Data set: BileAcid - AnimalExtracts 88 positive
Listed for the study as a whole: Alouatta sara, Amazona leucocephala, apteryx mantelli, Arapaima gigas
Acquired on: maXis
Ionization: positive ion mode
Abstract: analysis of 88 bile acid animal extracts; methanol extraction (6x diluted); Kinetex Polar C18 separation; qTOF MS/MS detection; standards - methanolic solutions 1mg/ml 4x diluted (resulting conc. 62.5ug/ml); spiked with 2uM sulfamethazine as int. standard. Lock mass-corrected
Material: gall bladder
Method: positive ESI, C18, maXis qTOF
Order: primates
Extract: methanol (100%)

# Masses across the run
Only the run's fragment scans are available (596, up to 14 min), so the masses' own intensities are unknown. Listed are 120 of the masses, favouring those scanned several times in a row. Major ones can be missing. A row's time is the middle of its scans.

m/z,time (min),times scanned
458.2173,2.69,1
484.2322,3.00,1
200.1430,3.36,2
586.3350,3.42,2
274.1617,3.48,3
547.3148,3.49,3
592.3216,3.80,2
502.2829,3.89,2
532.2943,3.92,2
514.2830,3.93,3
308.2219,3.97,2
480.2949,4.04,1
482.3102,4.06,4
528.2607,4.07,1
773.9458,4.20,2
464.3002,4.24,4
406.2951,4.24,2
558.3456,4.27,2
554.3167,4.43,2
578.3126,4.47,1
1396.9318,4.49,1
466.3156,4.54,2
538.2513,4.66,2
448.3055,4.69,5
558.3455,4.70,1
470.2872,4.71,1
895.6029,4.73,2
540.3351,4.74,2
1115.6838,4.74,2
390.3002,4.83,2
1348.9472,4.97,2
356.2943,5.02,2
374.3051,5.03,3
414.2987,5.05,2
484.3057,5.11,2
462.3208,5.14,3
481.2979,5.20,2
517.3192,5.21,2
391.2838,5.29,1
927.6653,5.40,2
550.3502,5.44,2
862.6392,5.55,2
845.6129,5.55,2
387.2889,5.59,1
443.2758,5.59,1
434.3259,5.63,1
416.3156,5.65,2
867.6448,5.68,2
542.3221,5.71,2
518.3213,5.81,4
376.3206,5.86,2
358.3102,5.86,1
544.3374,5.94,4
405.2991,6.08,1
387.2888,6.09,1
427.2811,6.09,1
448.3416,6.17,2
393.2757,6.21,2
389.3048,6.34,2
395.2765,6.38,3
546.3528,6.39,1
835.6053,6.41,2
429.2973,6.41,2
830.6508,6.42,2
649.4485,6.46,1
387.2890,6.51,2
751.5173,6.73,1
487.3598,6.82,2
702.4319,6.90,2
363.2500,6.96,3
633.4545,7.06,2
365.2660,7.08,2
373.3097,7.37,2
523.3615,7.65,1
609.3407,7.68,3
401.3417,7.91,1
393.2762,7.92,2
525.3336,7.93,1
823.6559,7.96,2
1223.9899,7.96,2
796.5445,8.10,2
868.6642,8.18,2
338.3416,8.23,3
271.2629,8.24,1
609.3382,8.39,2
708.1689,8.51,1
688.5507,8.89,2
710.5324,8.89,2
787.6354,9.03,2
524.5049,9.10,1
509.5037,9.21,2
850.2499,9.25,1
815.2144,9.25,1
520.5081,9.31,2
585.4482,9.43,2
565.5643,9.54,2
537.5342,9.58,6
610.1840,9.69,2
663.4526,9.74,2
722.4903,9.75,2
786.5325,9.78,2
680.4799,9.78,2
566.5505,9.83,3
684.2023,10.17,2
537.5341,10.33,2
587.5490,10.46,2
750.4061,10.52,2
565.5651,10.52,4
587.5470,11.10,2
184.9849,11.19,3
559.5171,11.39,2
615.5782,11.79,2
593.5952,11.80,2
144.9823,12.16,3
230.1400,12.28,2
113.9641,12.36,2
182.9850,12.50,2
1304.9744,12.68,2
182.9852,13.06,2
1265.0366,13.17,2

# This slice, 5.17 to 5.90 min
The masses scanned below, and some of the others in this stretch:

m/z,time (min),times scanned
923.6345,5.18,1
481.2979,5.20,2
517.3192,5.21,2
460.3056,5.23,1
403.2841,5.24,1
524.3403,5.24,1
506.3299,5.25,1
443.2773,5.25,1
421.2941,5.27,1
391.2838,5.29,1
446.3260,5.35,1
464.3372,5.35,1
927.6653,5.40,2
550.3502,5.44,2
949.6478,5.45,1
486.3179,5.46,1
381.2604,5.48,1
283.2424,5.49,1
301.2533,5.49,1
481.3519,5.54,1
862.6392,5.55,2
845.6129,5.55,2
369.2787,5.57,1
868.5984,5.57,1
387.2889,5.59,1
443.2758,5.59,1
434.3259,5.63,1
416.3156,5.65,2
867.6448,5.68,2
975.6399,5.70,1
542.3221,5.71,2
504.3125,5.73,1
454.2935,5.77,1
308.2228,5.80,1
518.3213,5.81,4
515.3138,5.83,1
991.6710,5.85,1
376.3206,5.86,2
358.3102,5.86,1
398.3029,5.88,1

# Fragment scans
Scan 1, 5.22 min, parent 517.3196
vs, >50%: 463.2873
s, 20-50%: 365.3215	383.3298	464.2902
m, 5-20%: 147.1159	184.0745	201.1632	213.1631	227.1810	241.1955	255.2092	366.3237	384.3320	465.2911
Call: Tentative composition C27H49O7S+. A better scan would help confirm this.

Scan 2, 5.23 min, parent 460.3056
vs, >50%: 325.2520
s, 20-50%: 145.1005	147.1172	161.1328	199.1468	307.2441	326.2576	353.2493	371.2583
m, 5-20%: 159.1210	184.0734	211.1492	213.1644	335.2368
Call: Tentative composition C27H42NO5+. Likely class: Steroids and steroid derivatives.
Annotated peaks:
- 371.2583: C24H35O3+
- 335.2368: C24H31O+
- 325.2520: C23H33O+
- 213.1644: C16H21+
- 161.1328: C12H17+
- 147.1172: C11H15+
- 145.1005: C11H13+

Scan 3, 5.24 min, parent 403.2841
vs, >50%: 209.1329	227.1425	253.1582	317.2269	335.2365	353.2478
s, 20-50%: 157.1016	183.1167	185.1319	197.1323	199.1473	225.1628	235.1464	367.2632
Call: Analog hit: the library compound | CC(C=CC(=O)O)C1CCC2C3C(O)C(O)C4CC(O)CCC4(C)C3CCC12C | [M+H-H2O]+ | delta +14.0157 | +CH2. Ion formula C25H39O4+. The scaffold is a hypothesis.
Annotated peaks:
- 367.2632: C25H35O2+
- 353.2478: C24H33O2+
- 335.2365: C24H31O+
- 317.2269: C24H29+
- 227.1425: C16H19O+
- 225.1628: C17H21+
- 209.1329: C16H17+
- 199.1473: C15H19+
- 197.1323: C15H17+
- 185.1319: C14H17+
- 183.1167: C14H15+
- 157.1016: C12H13+

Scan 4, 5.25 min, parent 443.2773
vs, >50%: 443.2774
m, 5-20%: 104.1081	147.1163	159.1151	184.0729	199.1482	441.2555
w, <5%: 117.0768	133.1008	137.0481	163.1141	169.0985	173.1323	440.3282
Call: Fragments with one fitting formula: 173.1323 C13H17+, 147.1163 C11H15+, 133.1008 C10H13+. Formula: undetermined. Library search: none.

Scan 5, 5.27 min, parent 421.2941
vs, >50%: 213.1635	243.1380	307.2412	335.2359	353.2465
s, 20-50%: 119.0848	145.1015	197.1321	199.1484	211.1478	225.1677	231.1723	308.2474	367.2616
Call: Tentatively COC(=O)CCC(C)C1CCC2C3C(O)CC4CC(O)CCC4(C)C3CC(=O)C12C (C25H40O5, [M+H]+). Likely class: Steroids and steroid derivatives.
Structure candidates for C25H40O5 [M+H]+, most likely first:
- COC(=O)CCC(C)C1CCC2C3C(O)CC4CC(O)CCC4(C)C3CC(=O)C12C, p=52%
- COC(=O)CCC(C)C1CCC2C3CCC4CC(O)CCC4(C)C3C(O)C(=O)C12C, p=10%
- COC1CCC2(C)C(C1)CC(O)C1C2CC(=O)C2(C)C(C(C)CCC(=O)O)CCC12 (in silico), p=3%
- not listed, p=35%
Annotated peaks:
- 353.2465: C24H33O2+
- 335.2359: C24H31O+
- 307.2412: C23H31+
- 213.1635: C16H21+
- 211.1478: C16H19+
- 199.1484: C15H19+
- 197.1321: C15H17+
- 145.1015: C11H13+
- 119.0848: C9H11+

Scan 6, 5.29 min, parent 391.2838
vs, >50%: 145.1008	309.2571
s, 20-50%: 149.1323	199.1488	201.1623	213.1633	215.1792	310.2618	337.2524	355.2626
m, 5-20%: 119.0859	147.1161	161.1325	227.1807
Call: Neutral formula C24H38O4 ([M+H]+); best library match 12-Ketolithocholic acid, SMILES C1CC2(C)C(CCC3C2CC(=O)C2(C)C(C(C)CCC(=O)O)CCC32)CC1O. Class: Lipids and lipid-like molecules / Steroids and steroid derivatives.
Annotated peaks:
- 355.2626: C24H35O2+
- 337.2524: C24H33O+
- 309.2571: C23H33+
- 215.1792: C16H23+
- 213.1633: C16H21+
- 199.1488: C15H19+
- 161.1325: C12H17+
- 149.1323: C11H17+
- 147.1161: C11H15+
- 145.1008: C11H13+
- 119.0859: C9H11+

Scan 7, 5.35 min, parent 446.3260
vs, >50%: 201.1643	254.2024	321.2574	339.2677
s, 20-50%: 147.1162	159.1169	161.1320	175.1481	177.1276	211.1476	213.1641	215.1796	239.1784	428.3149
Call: Ion formula C27H44NO4+; adduct and structure open. Likely class: Steroids and steroid derivatives. Possibly formed in the source.
Annotated peaks:
- 428.3149: C27H42NO3+
- 339.2677: C24H35O+
- 321.2574: C24H33+
- 254.2024: C19H26+•
- 239.1784: C18H23+
- 215.1796: C16H23+
- 213.1641: C16H21+
- 211.1476: C16H19+
- 201.1643: C15H21+
- 177.1276: C12H17O+
- 175.1481: C13H19+
- 161.1320: C12H17+
- 159.1169: C12H15+
- 147.1162: C11H15+

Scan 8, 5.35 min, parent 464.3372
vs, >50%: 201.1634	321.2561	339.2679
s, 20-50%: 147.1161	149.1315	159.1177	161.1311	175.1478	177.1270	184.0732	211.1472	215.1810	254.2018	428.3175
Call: C27H45NO5, seen as [M+H]+. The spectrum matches Alanine conjugated chenodeoxycholic acid, CC(NC(=O)CCC(C)C1CCC2C3C(O)CC4CC(O)CCC4(C)C3CCC12C)C(=O)O (MSI level 2). Ambiguous: CC(CCC(=O)N(C)CC(=O)O)C1CCC2C3C(O)CC4CC(O)CCC4(C)C3CCC12C fits too.
Annotated peaks:
- 339.2679: C24H35O+
- 211.1472: C16H19+
- 201.1634: C15H21+
- 177.1270: C12H17O+
- 175.1478: C13H19+
- 159.1177: C12H15+
- 149.1315: C11H17+
- 147.1161: C11H15+

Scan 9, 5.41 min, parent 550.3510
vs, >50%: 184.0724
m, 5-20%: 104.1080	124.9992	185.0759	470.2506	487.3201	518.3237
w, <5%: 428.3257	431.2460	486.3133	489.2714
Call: Ion C27H53NO8P+, likely [M+H]+ of C27H52NO8P; structure open. A better scan would help confirm this.
Annotated peaks:
- 518.3237: C26H49NO7P+
- 124.9992: C2H6O4P+
- 104.1080: C5H14NO+

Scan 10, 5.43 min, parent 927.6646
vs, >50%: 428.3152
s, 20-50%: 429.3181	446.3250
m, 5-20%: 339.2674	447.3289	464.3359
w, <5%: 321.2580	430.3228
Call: Ion formula C54H91N2O10+; adduct and structure open.
Structure candidates for C27H45NO5 [2M+H]+, most likely first:
- COC(=O)CNC(=O)CCC(C)C1CCC2C3C(O)CC4CC(O)CCC4(C)C3CCC12C, p=13%
- Sarcoursodeoxycholic acid, CC(CCC(=O)N(C)CC(=O)O)C1CCC2C3C(O)CC4CC(O)CCC4(C)C3CCC12C, p=10%
- Ala-HDCA, CC(NC(=O)CCC(C)C1CCC2C3CC(O)C4CC(O)CCC4(C)C3CCC12C)C(=O)O (in silico), p=7%
- Alanine conjugated chenodeoxycholic acid, CC(NC(=O)CCC(C)C1CCC2C3C(O)CC4CC(O)CCC4(C)C3CCC12C)C(=O)O, p=5%
- not listed, p=65%
Annotated peaks:
- 464.3359: C27H46NO5+
- 446.3250: C27H44NO4+
- 428.3152: C27H42NO3+
- 339.2674: C24H35O+

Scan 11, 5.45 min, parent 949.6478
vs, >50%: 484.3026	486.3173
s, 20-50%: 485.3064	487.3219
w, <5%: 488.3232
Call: Ion formula C54H90N2NaO10+; adduct and structure open. Likely class: Steroids and steroid derivatives.
Annotated peaks:
- 484.3026: C27H43NNaO5+

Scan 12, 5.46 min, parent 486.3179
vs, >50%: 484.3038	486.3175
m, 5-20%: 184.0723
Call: Ion formula C27H45NNaO5+; adduct and structure open. Possibly formed in the source.

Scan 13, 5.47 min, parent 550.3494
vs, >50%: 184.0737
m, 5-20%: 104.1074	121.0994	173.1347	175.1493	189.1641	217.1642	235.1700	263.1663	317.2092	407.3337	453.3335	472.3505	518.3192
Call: A weak lead: PC 19:1, C27H52NO8P, [M+H]+.
Annotated peaks:
- 453.3335: C23H50O6P+
- 235.1700: C15H23O2+
- 189.1641: C14H21+
- 104.1074: C5H14NO+

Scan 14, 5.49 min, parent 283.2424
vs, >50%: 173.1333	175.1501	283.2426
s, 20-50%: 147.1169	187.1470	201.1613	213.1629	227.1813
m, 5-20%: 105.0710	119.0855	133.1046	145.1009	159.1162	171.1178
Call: Tentative composition C21H31+. Another ion of the same compound would help confirm this.

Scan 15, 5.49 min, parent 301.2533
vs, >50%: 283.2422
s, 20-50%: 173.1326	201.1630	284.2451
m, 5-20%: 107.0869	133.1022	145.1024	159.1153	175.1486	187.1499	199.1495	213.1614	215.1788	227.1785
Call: Ion formula C21H33O+; adduct and structure open.
Annotated peaks:
- 283.2422: C21H31+
- 227.1785: C17H23+
- 215.1788: C16H23+
- 201.1630: C15H21+
- 175.1486: C13H19+
- 173.1326: C13H17+

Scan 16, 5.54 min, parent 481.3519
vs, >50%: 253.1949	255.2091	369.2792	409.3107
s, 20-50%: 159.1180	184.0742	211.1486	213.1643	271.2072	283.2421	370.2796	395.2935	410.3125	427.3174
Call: Formula: undetermined. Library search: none.

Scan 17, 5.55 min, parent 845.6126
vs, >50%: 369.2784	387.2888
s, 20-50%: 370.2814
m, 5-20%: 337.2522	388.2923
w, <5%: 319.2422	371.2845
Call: Ion formula C50H85O10+; adduct and structure open.
Structure candidates for C25H42O5 [2M+H]+, most likely first:
- Cholic Acid, Methyl Ester, COC(=O)CCC(C)C1CCC2C3C(O)CC4CC(O)CCC4(C)C3CC(O)C12C, p=20%
- COC(=O)CCC(C)C1CCC2C3C(O)CC4(O)CC(O)CCC4(C)C3CCC12C, p=4%
- not listed, p=76%
Annotated peaks:
- 387.2888: C25H39O3+
- 369.2784: C25H37O2+
- 337.2522: C24H33O+

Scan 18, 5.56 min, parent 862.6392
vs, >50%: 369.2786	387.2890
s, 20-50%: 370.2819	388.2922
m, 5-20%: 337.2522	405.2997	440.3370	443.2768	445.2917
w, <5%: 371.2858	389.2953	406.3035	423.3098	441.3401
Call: Ion formula C50H88NO10+; adduct and structure open. Another ion of the same compound would help confirm this.
Annotated peaks:
- 440.3370: C25H46NO5+
- 405.2997: C25H41O4+
- 387.2890: C25H39O3+
- 369.2786: C25H37O2+
- 337.2522: C24H33O+

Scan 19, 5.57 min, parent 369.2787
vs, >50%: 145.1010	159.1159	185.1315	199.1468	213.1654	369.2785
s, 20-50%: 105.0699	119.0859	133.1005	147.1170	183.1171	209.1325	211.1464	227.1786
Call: Ion formula C25H37O2+; adduct and structure open. Possibly formed in the source.
Annotated peaks:
- 369.2785: C25H37O2+ precursor
- 227.1786: C17H23+
- 209.1325: C16H17+
- 185.1315: C14H17+
- 183.1171: C14H15+
- 159.1159: C12H15+
- 147.1170: C11H15+
- 145.1010: C11H13+
- 133.1005: C10H13+
- 119.0859: C9H11+
- 105.0699: C8H9+

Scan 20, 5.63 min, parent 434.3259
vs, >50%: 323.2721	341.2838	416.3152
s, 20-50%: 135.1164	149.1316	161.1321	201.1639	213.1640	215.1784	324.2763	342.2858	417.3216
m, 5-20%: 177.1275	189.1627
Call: Tentatively Glycolithocholic acid, CC(CCC(=O)NCC(=O)O)C1CCC2C3CCC4CC(O)CCC4(C)C3CCC12C (C26H43NO4, [M+H]+). Likely class: Steroids and steroid derivatives.
Structure candidates for C26H43NO4 [M+H]+, most likely first:
- Glycolithocholic acid, CC(CCC(=O)NCC(=O)O)C1CCC2C3CCC4CC(O)CCC4(C)C3CCC12C, p=64%
- CC(CCC(=O)O)C1CCC2C3CCC4CC(OC(=O)CN)CCC4(C)C3CCC12C, p=5%
- not listed, p=31%
Annotated peaks:
- 416.3152: C26H42NO3+
- 341.2838: C24H37O+
- 215.1784: C16H23+
- 213.1640: C16H21+
- 201.1639: C15H21+
- 177.1275: C12H17O+
- 161.1321: C12H17+
- 149.1316: C11H17+
- 135.1164: C10H15+

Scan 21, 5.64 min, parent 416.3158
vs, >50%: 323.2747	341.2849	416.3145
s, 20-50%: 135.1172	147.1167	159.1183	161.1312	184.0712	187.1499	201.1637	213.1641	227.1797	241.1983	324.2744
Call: Comes out with scan 20, and the two masses fit one molecule, C26H43NO4, as [M+H]+ there and [M+H-H2O]+ here. The ion is then C26H42NO3+.
Annotated peaks:
- 416.3145: C26H42NO3+ precursor
- 341.2849: C24H37O+
- 227.1797: C17H23+
- 213.1641: C16H21+
- 201.1637: C15H21+
- 147.1167: C11H15+
- 135.1172: C10H15+

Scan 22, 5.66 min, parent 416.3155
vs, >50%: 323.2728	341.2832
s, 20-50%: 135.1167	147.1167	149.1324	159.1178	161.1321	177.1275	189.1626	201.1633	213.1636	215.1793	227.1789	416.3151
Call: Comes out with scan 20, and the two masses fit one molecule, C26H43NO4, as [M+H]+ there and [M+H-H2O]+ here. That would make the ion C26H42NO3+.
Annotated peaks:
- 416.3151: C26H42NO3+ precursor
- 341.2832: C24H37O+
- 323.2728: C24H35+
- 227.1789: C17H23+
- 215.1793: C16H23+
- 213.1636: C16H21+
- 201.1633: C15H21+
- 177.1275: C12H17O+
- 161.1321: C12H17+
- 159.1178: C12H15+
- 149.1324: C11H17+
- 147.1167: C11H15+
- 135.1167: C10H15+

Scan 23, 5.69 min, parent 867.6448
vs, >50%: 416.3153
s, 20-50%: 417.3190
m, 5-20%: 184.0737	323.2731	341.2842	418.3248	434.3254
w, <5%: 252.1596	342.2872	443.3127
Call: Ion formula C52H87N2O8+; adduct and structure open. Likely class: Steroids and steroid derivatives.
Annotated peaks:
- 434.3254: C26H44NO4+
- 416.3153: C26H42NO3+
- 341.2842: C24H37O+
- 323.2731: C24H35+

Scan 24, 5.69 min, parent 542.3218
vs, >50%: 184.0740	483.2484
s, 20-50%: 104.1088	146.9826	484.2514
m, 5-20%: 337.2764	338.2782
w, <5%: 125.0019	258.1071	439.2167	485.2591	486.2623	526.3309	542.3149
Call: Ion formula C26H50NNaO7P+; adduct and structure open.
Annotated peaks:
- 483.2484: C23H41NaO7P+
- 337.2764: C24H35N+•
- 146.9826: C2H5NaO4P+

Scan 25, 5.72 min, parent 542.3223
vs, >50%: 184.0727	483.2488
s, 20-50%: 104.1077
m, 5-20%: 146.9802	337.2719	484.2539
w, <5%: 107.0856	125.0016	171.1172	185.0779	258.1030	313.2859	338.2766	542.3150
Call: Tentative composition C26H50NNaO7P+.
Annotated peaks:
- 483.2488: C23H41NaO7P+
- 337.2719: C19H38NaO3+
- 104.1077: C5H14NO+

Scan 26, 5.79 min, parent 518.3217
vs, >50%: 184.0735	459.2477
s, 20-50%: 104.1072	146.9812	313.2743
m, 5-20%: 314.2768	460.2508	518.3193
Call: Probably LPC 16:0, C24H50NO7P, as [M+Na]+.
Annotated peaks:
- 518.3193: C24H50NNaO7P+ precursor
- 459.2477: C21H41NaO7P+
- 313.2743: C19H37O3+
- 146.9812: C2H5NaO4P+
- 104.1072: C5H14NO+

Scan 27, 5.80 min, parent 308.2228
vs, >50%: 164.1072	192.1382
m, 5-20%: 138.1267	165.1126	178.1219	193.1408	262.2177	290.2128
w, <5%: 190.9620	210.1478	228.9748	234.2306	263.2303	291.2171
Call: Ion C18H30NO3+, likely [M+H]+ of C18H29NO3; structure open.
Structure candidates for C18H29NO3 [M+H]+, most likely first:
- CCCCCc1ccc(C(=O)CCCCCCCC(=O)O)[nH]1 (in silico), p=15%
- not listed, p=85%
Annotated peaks:
- 192.1382: C12H18NO+
- 178.1219: C11H16NO+
- 164.1072: C10H14NO+

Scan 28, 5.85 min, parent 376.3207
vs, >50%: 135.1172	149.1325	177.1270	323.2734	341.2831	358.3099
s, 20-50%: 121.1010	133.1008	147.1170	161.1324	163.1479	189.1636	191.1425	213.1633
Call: Tentatively CC(CCC(N)=O)C1CCC2C3CCC4CC(O)CCC4(C)C3CCC12C or a related isomer (C24H41NO2, [M+H]+). Likely class: Steroids and steroid derivatives.
Structure candidates for C24H41NO2 [M+H]+, most likely first:
- CC(CCC(N)=O)C1CCC2C3CCC4CC(O)CCC4(C)C3CCC12C, p=36%
- CC(CCC(N)=O)C1CCC2C3C(O)CC4CCCCC4(C)C3CCC12C, p=13%
- not listed, p=51%
Annotated peaks:
- 358.3099: C24H40NO+
- 341.2831: C24H37O+
- 323.2734: C24H35+
- 191.1425: C13H19O+
- 189.1636: C14H21+
- 177.1270: C12H17O+
- 163.1479: C12H19+
- 161.1324: C12H17+
- 149.1325: C11H17+
- 147.1170: C11H15+
- 135.1172: C10H15+
- 133.1008: C10H13+
- 121.1010: C9H13+

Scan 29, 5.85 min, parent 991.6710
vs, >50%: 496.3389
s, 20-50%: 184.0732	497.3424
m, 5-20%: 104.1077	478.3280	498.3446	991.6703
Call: Comes out with scan 26, and together they fit one molecule, C24H50NO7P, as [M+Na]+ there and [2M+H]+ here. The ion is then C48H101N2O14P2+.
Annotated peaks:
- 991.6703: C48H101N2O14P2+ precursor
- 496.3389: C24H51NO7P+
- 478.3280: C24H49NO6P+
- 104.1077: C5H14NO+

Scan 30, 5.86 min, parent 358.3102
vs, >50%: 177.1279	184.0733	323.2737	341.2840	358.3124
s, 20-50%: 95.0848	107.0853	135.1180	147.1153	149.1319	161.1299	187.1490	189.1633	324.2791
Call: Comes out with scan 28, and the two masses fit one molecule, C24H41NO2, as [M+H]+ there and [M+H-H2O]+ here. Without that clue: Losses from the precursor: NH3 to 341.2840, H2O + NH3 to 323.2737. Fragments with one fitting formula: 107.0853 C8H11+. Formula: undetermined. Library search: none.

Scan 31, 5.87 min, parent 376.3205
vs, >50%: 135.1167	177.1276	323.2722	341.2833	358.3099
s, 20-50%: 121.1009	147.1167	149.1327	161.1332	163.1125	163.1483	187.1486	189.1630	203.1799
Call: Tentatively CC(CCC(N)=O)C1CCC2C3CCC4CC(O)CCC4(C)C3CCC12C or a related isomer (C24H41NO2, [M+H]+). Likely class: Steroids and steroid derivatives.
Structure candidates for C24H41NO2 [M+H]+, most likely first:
- CC(CCC(N)=O)C1CCC2C3CCC4CC(O)CCC4(C)C3CCC12C, p=36%
- CC(CCC(N)=O)C1CCC2C3C(O)CC4CCCCC4(C)C3CCC12C, p=13%
- not listed, p=51%
Annotated peaks:
- 358.3099: C24H40NO+
- 341.2833: C24H37O+
- 203.1799: C15H23+
- 189.1630: C14H21+
- 187.1486: C14H19+
- 177.1276: C12H17O+
- 163.1483: C12H19+
- 163.1125: C11H15O+
- 161.1332: C12H17+
- 149.1327: C11H17+
- 147.1167: C11H15+
- 135.1167: C10H15+
- 121.1009: C9H13+

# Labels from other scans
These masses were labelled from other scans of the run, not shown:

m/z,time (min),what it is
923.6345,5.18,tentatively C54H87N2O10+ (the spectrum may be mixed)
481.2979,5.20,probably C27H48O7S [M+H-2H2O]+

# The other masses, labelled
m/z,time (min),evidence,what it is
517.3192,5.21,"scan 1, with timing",probably [M+H]+ of the molecule that gives 481.2979 (C27H48O7S)
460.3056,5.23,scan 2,tentatively C27H42NO5+
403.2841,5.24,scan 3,C25H39O4+
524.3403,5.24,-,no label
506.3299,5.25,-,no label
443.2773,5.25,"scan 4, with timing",probably [M+Na]+ of the molecule that gives 421.2941 (C25H40O5)
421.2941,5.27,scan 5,"tentatively COC(=O)CCC(C)C1CCC2C3C(O)CC4CC(O)CCC4(C)C3CC(=O)C12C, C25H40O5 [M+H]+"
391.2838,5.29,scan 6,"putatively 12-Ketolithocholic acid, C24H38O4 [M+H]+"
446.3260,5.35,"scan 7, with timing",probably [M+H-H2O]+ of the molecule that gives 464.3372 (putatively Alanine conjugated chenodeoxycholic acid or an isomer)
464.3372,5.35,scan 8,"putatively Alanine conjugated chenodeoxycholic acid or an isomer, C27H45NO5 [M+H]+"
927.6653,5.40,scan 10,C54H91N2O10+
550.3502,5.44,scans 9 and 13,"tentatively PC 19:1, C27H52NO8P [M+H]+"
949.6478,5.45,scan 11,C54H90N2NaO10+
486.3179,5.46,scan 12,probably C27H45NNaO5+
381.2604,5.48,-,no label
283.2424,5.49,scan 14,tentatively C21H31+
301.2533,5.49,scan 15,C21H33O+
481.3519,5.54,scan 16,no label
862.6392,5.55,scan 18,probably C50H88NO10+
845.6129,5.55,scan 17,C50H85O10+
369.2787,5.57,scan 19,C25H37O2+
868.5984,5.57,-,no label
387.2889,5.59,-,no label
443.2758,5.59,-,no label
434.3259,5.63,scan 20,"tentatively Glycolithocholic acid, C26H43NO4 [M+H]+"
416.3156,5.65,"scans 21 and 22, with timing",probably [M+H-H2O]+ of the molecule that gives 434.3259 (tentatively Glycolithocholic acid)
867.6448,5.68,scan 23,C52H87N2O8+
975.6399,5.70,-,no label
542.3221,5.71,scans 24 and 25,C26H50NNaO7P+
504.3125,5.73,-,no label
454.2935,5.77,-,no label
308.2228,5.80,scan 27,probably C18H29NO3 [M+H]+
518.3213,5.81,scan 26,"likely LPC 16:0, C24H50NO7P [M+Na]+"
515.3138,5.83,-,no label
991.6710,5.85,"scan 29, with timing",probably [2M+H]+ of the molecule that gives 518.3213 (likely LPC 16:0)
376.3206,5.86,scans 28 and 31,"tentatively CC(CCC(N)=O)C1CCC2C3CCC4CC(O)CCC4(C)C3CCC12C or an isomer, C24H41NO2 [M+H]+"
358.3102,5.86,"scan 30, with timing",probably [M+H-H2O]+ of the molecule that gives 376.3206 (tentatively CC(CCC(N)=O)C1CCC2C3CCC4CC(O)CCC4(C)C3CCC12C or an isomer)
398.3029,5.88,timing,probably [M+Na]+ of the molecule that gives 376.3206 (tentatively CC(CCC(N)=O)C1CCC2C3CCC4CC(O)CCC4(C)C3CCC12C or an isomer)

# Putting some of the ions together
- At 5.20 min, 2 masses probably come from one molecule, C27H48O7S: 481.2979 [M+H-2H2O]+ and 517.3192 [M+H]+.
- At 5.27 min, 2 masses probably come from one molecule, tentatively COC(=O)CCC(C)C1CCC2C3C(O)CC4CC(O)CCC4(C)C3CC(=O)C12C (C25H40O5): 421.2941 [M+H]+ and 443.2773 [M+Na]+.
- At 5.35 min, 2 masses probably come from one molecule, putatively Alanine conjugated chenodeoxycholic acid or an isomer (C27H45NO5): 464.3372 [M+H]+ and 446.3260 [M+H-H2O]+.
- At 5.63 min, 2 masses probably come from one molecule, tentatively Glycolithocholic acid (C26H43NO4): 434.3259 [M+H]+ and 416.3156 [M+H-H2O]+.
- At 5.81 min, 2 masses probably come from one molecule, likely LPC 16:0 (C24H50NO7P): 518.3213 [M+Na]+ and 991.6710 [2M+H]+.
- At 5.86 min, 3 masses probably come from one molecule, tentatively CC(CCC(N)=O)C1CCC2C3CCC4CC(O)CCC4(C)C3CCC12C or an isomer (C24H41NO2): 376.3206 [M+H]+, 398.3029 [M+Na]+ and 358.3102 [M+H-H2O]+.